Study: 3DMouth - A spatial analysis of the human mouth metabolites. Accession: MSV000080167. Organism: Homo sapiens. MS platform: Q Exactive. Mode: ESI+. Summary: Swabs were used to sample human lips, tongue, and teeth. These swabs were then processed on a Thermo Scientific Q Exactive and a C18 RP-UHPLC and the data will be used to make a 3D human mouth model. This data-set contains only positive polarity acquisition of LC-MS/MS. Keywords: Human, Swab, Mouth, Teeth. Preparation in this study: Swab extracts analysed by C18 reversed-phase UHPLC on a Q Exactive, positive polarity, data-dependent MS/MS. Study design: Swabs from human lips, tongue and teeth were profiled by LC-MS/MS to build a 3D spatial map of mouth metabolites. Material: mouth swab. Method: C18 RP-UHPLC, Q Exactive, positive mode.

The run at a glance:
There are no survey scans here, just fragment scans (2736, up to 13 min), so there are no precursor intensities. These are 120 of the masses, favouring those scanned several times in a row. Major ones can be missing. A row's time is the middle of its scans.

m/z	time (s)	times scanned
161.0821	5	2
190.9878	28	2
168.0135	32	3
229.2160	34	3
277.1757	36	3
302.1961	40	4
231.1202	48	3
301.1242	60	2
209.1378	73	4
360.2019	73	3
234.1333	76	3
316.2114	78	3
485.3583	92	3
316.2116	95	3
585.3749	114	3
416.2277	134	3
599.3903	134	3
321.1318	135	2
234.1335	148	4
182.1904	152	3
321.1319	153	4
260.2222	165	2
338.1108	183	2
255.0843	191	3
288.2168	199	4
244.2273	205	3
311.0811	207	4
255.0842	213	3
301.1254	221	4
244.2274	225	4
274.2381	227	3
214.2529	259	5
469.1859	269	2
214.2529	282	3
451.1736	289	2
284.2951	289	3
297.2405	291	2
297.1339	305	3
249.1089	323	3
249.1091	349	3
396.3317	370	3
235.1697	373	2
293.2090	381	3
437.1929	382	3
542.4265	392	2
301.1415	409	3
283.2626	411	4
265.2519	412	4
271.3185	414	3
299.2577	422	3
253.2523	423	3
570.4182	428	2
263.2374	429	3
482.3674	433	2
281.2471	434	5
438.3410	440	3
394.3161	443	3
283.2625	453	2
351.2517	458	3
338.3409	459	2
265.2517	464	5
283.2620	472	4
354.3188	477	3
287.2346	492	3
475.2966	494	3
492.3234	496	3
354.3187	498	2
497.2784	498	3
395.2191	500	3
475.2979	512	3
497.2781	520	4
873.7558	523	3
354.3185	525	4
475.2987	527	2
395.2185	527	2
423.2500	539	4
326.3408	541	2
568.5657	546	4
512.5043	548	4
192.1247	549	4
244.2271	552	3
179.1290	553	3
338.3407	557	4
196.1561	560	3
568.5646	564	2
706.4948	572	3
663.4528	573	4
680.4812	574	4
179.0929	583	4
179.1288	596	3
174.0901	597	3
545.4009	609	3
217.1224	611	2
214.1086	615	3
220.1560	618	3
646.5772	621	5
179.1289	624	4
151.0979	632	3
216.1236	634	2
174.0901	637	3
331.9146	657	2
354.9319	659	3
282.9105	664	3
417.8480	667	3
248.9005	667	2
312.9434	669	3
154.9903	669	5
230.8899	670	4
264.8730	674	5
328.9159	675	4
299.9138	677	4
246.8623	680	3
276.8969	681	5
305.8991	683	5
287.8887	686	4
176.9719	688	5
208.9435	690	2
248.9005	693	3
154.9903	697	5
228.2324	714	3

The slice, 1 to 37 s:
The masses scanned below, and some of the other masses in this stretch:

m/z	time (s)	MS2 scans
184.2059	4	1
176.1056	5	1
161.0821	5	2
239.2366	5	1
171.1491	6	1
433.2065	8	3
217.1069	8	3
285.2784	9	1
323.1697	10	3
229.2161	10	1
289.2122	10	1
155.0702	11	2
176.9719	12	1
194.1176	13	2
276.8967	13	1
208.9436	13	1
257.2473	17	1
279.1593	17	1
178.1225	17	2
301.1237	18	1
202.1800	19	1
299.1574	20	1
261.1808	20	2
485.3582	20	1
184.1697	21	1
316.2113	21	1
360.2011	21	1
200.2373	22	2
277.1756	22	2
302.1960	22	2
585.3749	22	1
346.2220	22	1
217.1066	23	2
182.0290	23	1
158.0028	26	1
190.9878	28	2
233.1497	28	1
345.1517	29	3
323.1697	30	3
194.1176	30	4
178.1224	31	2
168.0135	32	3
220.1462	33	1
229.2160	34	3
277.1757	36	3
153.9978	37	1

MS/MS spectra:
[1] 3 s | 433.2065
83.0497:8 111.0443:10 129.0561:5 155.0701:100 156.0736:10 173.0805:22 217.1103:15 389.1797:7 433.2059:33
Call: [M+H]+ of C20H32O10; best candidate, uncertain: 1,4,7,14,17,20-hexaoxacyclohexacosane-8,13,21,26-tetrone, O=C1CCCCC(=O)OCCOCCOC(=O)CCCCC(=O)OCCOCCO1. (p = 0.67).
Fragment ions: 433.2059 C20H33O10+ (precursor); 389.1797 C18H29O9+; 173.0805 C8H13O4+; 155.0701 C8H11O3+; 129.0561 C6H9O3+; 111.0443 C6H7O2+; 83.0497 C5H7O+
Candidates for C20H32O10 [M+H]+, with the chance of each: 1,4,7,14,17,20-hexaoxacyclohexacosane-8,13,21,26-tetrone, O=C1CCCCC(=O)OCCOCCOC(=O)CCCCC(=O)OCCOCCO1: 0.67; something else: 0.33

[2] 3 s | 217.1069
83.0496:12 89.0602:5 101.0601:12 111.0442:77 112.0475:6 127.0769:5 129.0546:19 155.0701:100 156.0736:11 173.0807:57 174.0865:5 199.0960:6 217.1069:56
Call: Composition C10H17O5+; not identified further. (p = 0.99).
Fragment ions: 217.1069 C10H17O5+ (precursor); 199.0960 C10H15O4+; 173.0807 C8H13O4+; 155.0701 C8H11O3+; 129.0546 C6H9O3+; 127.0769 C7H11O2+; 111.0442 C6H7O2+; 101.0601 C5H9O2+; 89.0602 C4H9O2+; 83.0496 C5H7O+

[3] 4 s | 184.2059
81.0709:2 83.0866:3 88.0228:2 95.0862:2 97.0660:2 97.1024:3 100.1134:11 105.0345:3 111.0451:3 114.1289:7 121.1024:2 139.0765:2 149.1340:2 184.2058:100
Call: Likely formula C12H25N ([M+H]+, ion C12H26N+). (p = 0.89).
Fragment ions: 184.2058 C12H26N+ (precursor); 114.1289 C7H16N+; 100.1134 C6H14N+; 97.1024 C7H13+; 95.0862 C7H11+; 83.0866 C6H11+; 81.0709 C6H9+

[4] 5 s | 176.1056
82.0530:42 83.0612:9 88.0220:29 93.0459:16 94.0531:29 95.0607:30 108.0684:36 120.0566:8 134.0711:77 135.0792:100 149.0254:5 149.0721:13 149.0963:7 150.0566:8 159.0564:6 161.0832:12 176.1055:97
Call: Tentative composition C11H14NO+. This scan alone may not settle the call.

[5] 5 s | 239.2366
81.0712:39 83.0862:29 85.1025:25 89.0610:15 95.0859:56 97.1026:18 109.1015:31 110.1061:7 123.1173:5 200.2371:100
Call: Composition C16H31O+; not identified further. (p = 1.00). Likely class: Fatty Acyls.
Fragment ions: 123.1173 C9H15+; 109.1015 C8H13+; 97.1026 C7H13+; 95.0859 C7H11+; 85.1025 C6H13+; 83.0862 C6H11+; 81.0712 C6H9+

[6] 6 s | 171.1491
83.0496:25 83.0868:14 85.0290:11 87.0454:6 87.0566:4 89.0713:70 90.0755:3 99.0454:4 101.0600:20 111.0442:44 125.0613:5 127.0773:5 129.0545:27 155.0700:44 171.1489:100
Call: Tentative composition C9H19N2O+.

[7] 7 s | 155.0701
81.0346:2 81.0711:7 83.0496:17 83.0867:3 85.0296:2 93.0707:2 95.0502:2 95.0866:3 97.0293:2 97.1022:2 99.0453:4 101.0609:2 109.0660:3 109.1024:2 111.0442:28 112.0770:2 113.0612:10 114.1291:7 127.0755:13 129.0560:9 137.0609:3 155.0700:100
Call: Composition C8H11O3+; not identified further. Possibly formed in the source. (p = 0.91).
Fragment ions: 155.0700 C8H11O3+ (precursor); 137.0609 C8H9O2+; 129.0560 C6H9O3+; 127.0755 C7H11O2+; 113.0612 C6H9O2+; 111.0442 C6H7O2+; 109.0660 C7H9O+; 101.0609 C5H9O2+; 99.0453 C5H7O2+; 97.0293 C5H5O2+; 95.0502 C6H7O+; 93.0707 C7H9+; 85.0296 C4H5O2+; 83.0867 C6H11+; 83.0496 C5H7O+; 81.0711 C6H9+; 81.0346 C5H5O+

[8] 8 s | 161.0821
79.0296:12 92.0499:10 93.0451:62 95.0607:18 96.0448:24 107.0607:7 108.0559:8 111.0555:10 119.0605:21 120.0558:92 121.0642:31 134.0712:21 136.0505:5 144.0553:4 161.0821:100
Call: Composition C8H9N4+; not identified further. (p = 1.00).
Fragment ions: 161.0821 C8H9N4+ (precursor); 144.0553 C8H6N3+; 134.0712 C7H8N3+; 120.0558 C6H6N3+; 119.0605 C7H7N2+; 108.0559 C5H6N3+; 107.0607 C6H7N2+; 95.0607 C5H7N2+; 93.0451 C5H5N2+; 92.0499 C6H6N+; 79.0296 C4H3N2+

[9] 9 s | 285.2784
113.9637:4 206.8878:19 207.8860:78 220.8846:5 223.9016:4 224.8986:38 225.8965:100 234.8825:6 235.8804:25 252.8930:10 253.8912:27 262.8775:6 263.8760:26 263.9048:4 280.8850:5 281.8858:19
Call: Reads as inorganic or metal-containing ion. (p = 0.80)

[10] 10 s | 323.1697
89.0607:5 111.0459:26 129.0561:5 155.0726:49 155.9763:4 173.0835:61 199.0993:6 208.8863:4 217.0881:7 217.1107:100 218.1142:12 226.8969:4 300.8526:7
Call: Composition C14H27O8+; not identified further. Much of the strong signal is not assigned to this ion.

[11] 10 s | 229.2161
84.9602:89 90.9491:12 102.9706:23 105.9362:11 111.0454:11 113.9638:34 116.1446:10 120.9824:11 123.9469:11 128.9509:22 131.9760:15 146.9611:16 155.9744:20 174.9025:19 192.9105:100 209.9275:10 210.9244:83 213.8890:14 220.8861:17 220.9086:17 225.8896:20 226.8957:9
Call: Tentative composition C14H29O2+. This scan alone may not settle the call. Much of the strong signal is not assigned to this ion.

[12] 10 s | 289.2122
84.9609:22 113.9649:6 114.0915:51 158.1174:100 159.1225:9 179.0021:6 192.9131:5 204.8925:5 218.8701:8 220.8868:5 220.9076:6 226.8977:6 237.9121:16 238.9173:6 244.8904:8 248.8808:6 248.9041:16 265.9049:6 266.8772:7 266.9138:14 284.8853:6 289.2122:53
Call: Likely formula C14H28N2O4 ([M+H]+, ion C14H29N2O4+). This scan alone may not settle the call. (p = 0.78).
Fragment ions: 289.2122 C14H29N2O4+ (precursor); 158.1174 C8H16NO2+; 114.0915 C6H12NO+

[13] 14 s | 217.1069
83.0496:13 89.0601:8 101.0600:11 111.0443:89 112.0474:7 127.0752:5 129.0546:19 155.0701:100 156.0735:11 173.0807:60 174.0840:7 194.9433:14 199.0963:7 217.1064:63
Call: Composition C10H17O5+; not identified further. (p = 0.99).
Fragment ions: 217.1064 C10H17O5+ (precursor); 199.0963 C10H15O4+; 173.0807 C8H13O4+; 155.0701 C8H11O3+; 129.0546 C6H9O3+; 127.0752 C7H11O2+; 111.0443 C6H7O2+; 101.0600 C5H9O2+; 89.0601 C4H9O2+; 83.0496 C5H7O+

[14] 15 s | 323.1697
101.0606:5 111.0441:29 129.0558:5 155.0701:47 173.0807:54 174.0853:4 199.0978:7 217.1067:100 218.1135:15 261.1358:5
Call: Composition C14H27O8+; not identified further. (p = 0.98).
Fragment ions: 261.1358 C12H21O6+; 217.1067 C10H17O5+; 173.0807 C8H13O4+; 155.0701 C8H11O3+; 129.0558 C6H9O3+; 111.0441 C6H7O2+; 101.0606 C5H9O2+

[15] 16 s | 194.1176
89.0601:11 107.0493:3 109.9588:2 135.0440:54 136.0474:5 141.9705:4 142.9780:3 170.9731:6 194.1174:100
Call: Composition C11H16NO2+; not identified further. (p = 0.99).
Fragment ions: 194.1174 C11H16NO2+ (precursor); 135.0440 C8H7O2+; 107.0493 C7H7O+

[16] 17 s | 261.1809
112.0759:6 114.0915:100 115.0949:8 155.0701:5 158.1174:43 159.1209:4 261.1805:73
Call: Likely formula C12H24N2O4 ([M+H]+, ion C12H25N2O4+). (p = 0.97).
Fragment ions: 261.1805 C12H25N2O4+ (precursor); 158.1174 C8H16NO2+; 114.0915 C6H12NO+; 112.0759 C6H10NO+
Candidates for C12H24N2O4 [M+H]+, with the chance of each: [O-][N+]1(CCOCCN2CCOCC2)CCOCC1 (in silico): 0.12; something else: 0.88

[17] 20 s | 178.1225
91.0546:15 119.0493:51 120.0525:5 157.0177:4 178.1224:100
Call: Composition C11H16NO+; not identified further. (p = 1.00).
Fragment ions: 178.1224 C11H16NO+ (precursor); 119.0493 C8H7O+; 91.0546 C7H7+

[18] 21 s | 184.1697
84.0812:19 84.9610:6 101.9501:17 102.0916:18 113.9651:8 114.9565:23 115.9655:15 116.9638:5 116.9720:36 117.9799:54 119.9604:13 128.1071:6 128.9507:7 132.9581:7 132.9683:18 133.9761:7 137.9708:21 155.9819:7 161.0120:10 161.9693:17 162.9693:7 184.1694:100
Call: Tentative composition C11H22NO+. Much of the strong signal is not assigned to this ion.

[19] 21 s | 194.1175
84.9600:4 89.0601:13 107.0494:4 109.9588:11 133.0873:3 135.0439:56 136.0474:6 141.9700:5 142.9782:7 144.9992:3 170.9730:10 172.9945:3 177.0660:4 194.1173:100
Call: Composition C11H16NO2+; not identified further. (p = 0.99).
Fragment ions: 194.1173 C11H16NO2+ (precursor); 135.0439 C8H7O2+; 107.0494 C7H7O+

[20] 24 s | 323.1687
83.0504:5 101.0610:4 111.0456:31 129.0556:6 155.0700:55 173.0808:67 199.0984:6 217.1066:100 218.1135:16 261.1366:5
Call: Composition C14H27O8+; not identified further. (p = 0.98). Likely class: Fatty Acyls.
Fragment ions: 261.1366 C12H21O6+; 217.1066 C10H17O5+; 173.0808 C8H13O4+; 155.0700 C8H11O3+; 129.0556 C6H9O3+; 111.0456 C6H7O2+; 101.0610 C5H9O2+; 83.0504 C5H7O+

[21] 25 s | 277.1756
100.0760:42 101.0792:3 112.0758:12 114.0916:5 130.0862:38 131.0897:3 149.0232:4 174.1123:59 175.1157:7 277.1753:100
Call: Likely formula C12H24N2O5 ([M+H]+, ion C12H25N2O5+). (p = 0.92). Likely class: Oxazinanes.
Fragment ions: 277.1753 C12H25N2O5+ (precursor); 174.1123 C8H16NO3+; 149.0232 C8H5O3+; 130.0862 C6H12NO2+; 114.0916 C6H12NO+; 112.0758 C6H10NO+; 100.0760 C5H10NO+
Candidates for C12H24N2O5 [M+H]+, with the chance of each: [O-][N+]1(CCOCC[N+]2([O-])CCOCC2)CCOCC1 (in silico): 0.15; 4-[2-(2-morpholin-4-yloxyethoxy)ethoxy]morpholine, C(CON1CCOCC1)OCCON1CCOCC1: 0.04; something else: 0.81

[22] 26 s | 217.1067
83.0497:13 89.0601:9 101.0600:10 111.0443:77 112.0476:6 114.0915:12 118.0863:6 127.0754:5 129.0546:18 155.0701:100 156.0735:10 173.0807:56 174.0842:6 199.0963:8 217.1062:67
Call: Composition C10H17O5+; not identified further. (p = 0.99).
Fragment ions: 217.1062 C10H17O5+ (precursor); 199.0963 C10H15O4+; 173.0807 C8H13O4+; 155.0701 C8H11O3+; 129.0546 C6H9O3+; 127.0754 C7H11O2+; 111.0443 C6H7O2+; 101.0600 C5H9O2+; 89.0601 C4H9O2+; 83.0497 C5H7O+

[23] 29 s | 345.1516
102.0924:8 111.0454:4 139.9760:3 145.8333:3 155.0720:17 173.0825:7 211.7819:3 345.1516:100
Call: Likely formula C14H26O8 ([M+Na]+, ion C14H26NaO8+). (p = 0.92). Likely class: Fatty Acyls. Another ion of the same compound would help confirm this.
Fragment ions: 345.1516 C14H26NaO8+ (precursor); 173.0825 C8H13O4+; 155.0720 C8H11O3+; 111.0454 C6H7O2+

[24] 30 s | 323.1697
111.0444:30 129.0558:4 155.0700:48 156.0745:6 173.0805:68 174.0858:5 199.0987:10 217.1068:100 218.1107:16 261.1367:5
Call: Composition C14H27O8+; not identified further. (p = 0.98).
Fragment ions: 261.1367 C12H21O6+; 217.1068 C10H17O5+; 173.0805 C8H13O4+; 155.0700 C8H11O3+; 129.0558 C6H9O3+; 111.0444 C6H7O2+

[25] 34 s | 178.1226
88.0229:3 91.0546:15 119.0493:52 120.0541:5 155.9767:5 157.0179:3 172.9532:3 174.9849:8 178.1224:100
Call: Composition C11H16NO+; not identified further. (p = 1.00).
Fragment ions: 178.1224 C11H16NO+ (precursor); 119.0493 C8H7O+; 91.0546 C7H7+

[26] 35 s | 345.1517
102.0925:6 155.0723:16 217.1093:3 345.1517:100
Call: Likely formula C14H26O8 ([M+Na]+, ion C14H26NaO8+). (p = 0.92). Likely class: Fatty Acyls. Another ion of the same compound would help confirm this.
Fragment ions: 345.1517 C14H26NaO8+ (precursor); 217.1093 C10H17O5+; 155.0723 C8H11O3+

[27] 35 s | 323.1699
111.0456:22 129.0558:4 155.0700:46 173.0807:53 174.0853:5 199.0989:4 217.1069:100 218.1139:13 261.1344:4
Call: Composition C14H27O8+; not identified further. (p = 0.98).
Fragment ions: 261.1344 C12H21O6+; 217.1069 C10H17O5+; 173.0807 C8H13O4+; 155.0700 C8H11O3+; 129.0558 C6H9O3+; 111.0456 C6H7O2+

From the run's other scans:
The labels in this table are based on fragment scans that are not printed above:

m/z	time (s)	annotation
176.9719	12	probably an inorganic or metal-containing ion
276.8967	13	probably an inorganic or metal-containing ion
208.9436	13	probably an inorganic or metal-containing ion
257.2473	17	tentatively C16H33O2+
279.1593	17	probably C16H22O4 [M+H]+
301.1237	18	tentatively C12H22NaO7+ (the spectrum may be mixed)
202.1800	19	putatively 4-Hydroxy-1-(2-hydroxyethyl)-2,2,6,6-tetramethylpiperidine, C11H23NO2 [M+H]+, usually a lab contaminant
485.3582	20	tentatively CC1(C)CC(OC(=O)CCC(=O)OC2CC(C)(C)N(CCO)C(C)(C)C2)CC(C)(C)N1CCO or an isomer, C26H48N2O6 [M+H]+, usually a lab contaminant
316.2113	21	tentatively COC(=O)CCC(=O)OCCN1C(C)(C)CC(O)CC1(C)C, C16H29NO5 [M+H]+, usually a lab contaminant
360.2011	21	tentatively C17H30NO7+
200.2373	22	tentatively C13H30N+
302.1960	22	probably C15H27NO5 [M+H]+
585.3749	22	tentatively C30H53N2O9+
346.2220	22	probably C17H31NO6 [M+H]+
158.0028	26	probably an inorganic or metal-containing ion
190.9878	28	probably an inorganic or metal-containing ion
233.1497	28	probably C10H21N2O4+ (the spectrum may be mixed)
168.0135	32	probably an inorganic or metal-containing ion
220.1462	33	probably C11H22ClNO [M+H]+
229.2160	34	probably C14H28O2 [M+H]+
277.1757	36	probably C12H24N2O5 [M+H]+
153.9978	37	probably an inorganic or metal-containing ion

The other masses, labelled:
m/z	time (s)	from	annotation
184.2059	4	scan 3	probably C12H25N [M+H]+
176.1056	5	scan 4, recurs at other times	tentatively C11H14NO+ (perhaps background, or a peak's tail)
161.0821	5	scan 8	C8H9N4+
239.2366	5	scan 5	C16H31O+
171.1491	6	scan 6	tentatively C9H19N2O+
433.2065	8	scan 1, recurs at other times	tentatively 1,4,7,14,17,20-hexaoxacyclohexacosane-8,13,21,26-tetrone, C20H32O10 [M+H]+, usually a lab contaminant (perhaps background, or a peak's tail)
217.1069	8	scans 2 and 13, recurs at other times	C10H17O5+ (perhaps background, or a peak's tail)
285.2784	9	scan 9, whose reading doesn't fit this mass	unlabelled
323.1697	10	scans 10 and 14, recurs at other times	probably C14H27O8+ (the spectrum may be mixed) (perhaps background, or a peak's tail)
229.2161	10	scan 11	tentatively C14H29O2+ (the spectrum may be mixed)
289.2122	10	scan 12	probably C14H28N2O4 [M+H]+
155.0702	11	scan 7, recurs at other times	C8H11O3+ (perhaps background, or a peak's tail)
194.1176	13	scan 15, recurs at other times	C11H16NO2+ (perhaps background, or a peak's tail)
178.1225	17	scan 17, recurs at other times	C11H16NO+ (perhaps background, or a peak's tail)
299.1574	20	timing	probably [M+Na]+ of the molecule that gives 277.1756 (C12H24N2O5)
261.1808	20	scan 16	probably C12H24N2O4 [M+H]+
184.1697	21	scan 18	tentatively C11H22NO+ (the spectrum may be mixed)
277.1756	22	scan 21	probably C12H24N2O5 [M+H]+
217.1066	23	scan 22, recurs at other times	C10H17O5+ (perhaps background, or a peak's tail)
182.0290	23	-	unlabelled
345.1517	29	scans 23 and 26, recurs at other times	probably C14H26O8 [M+Na]+ (perhaps background, or a peak's tail)
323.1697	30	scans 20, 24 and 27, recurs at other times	C14H27O8+ (perhaps background, or a peak's tail)
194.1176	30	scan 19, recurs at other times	C11H16NO2+ (perhaps background, or a peak's tail)
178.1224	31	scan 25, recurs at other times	C11H16NO+ (perhaps background, or a peak's tail)

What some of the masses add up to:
- At 22 s, 2 masses probably come from one molecule, C12H24N2O5: 277.1756 [M+H]+ and 299.1574 [M+Na]+.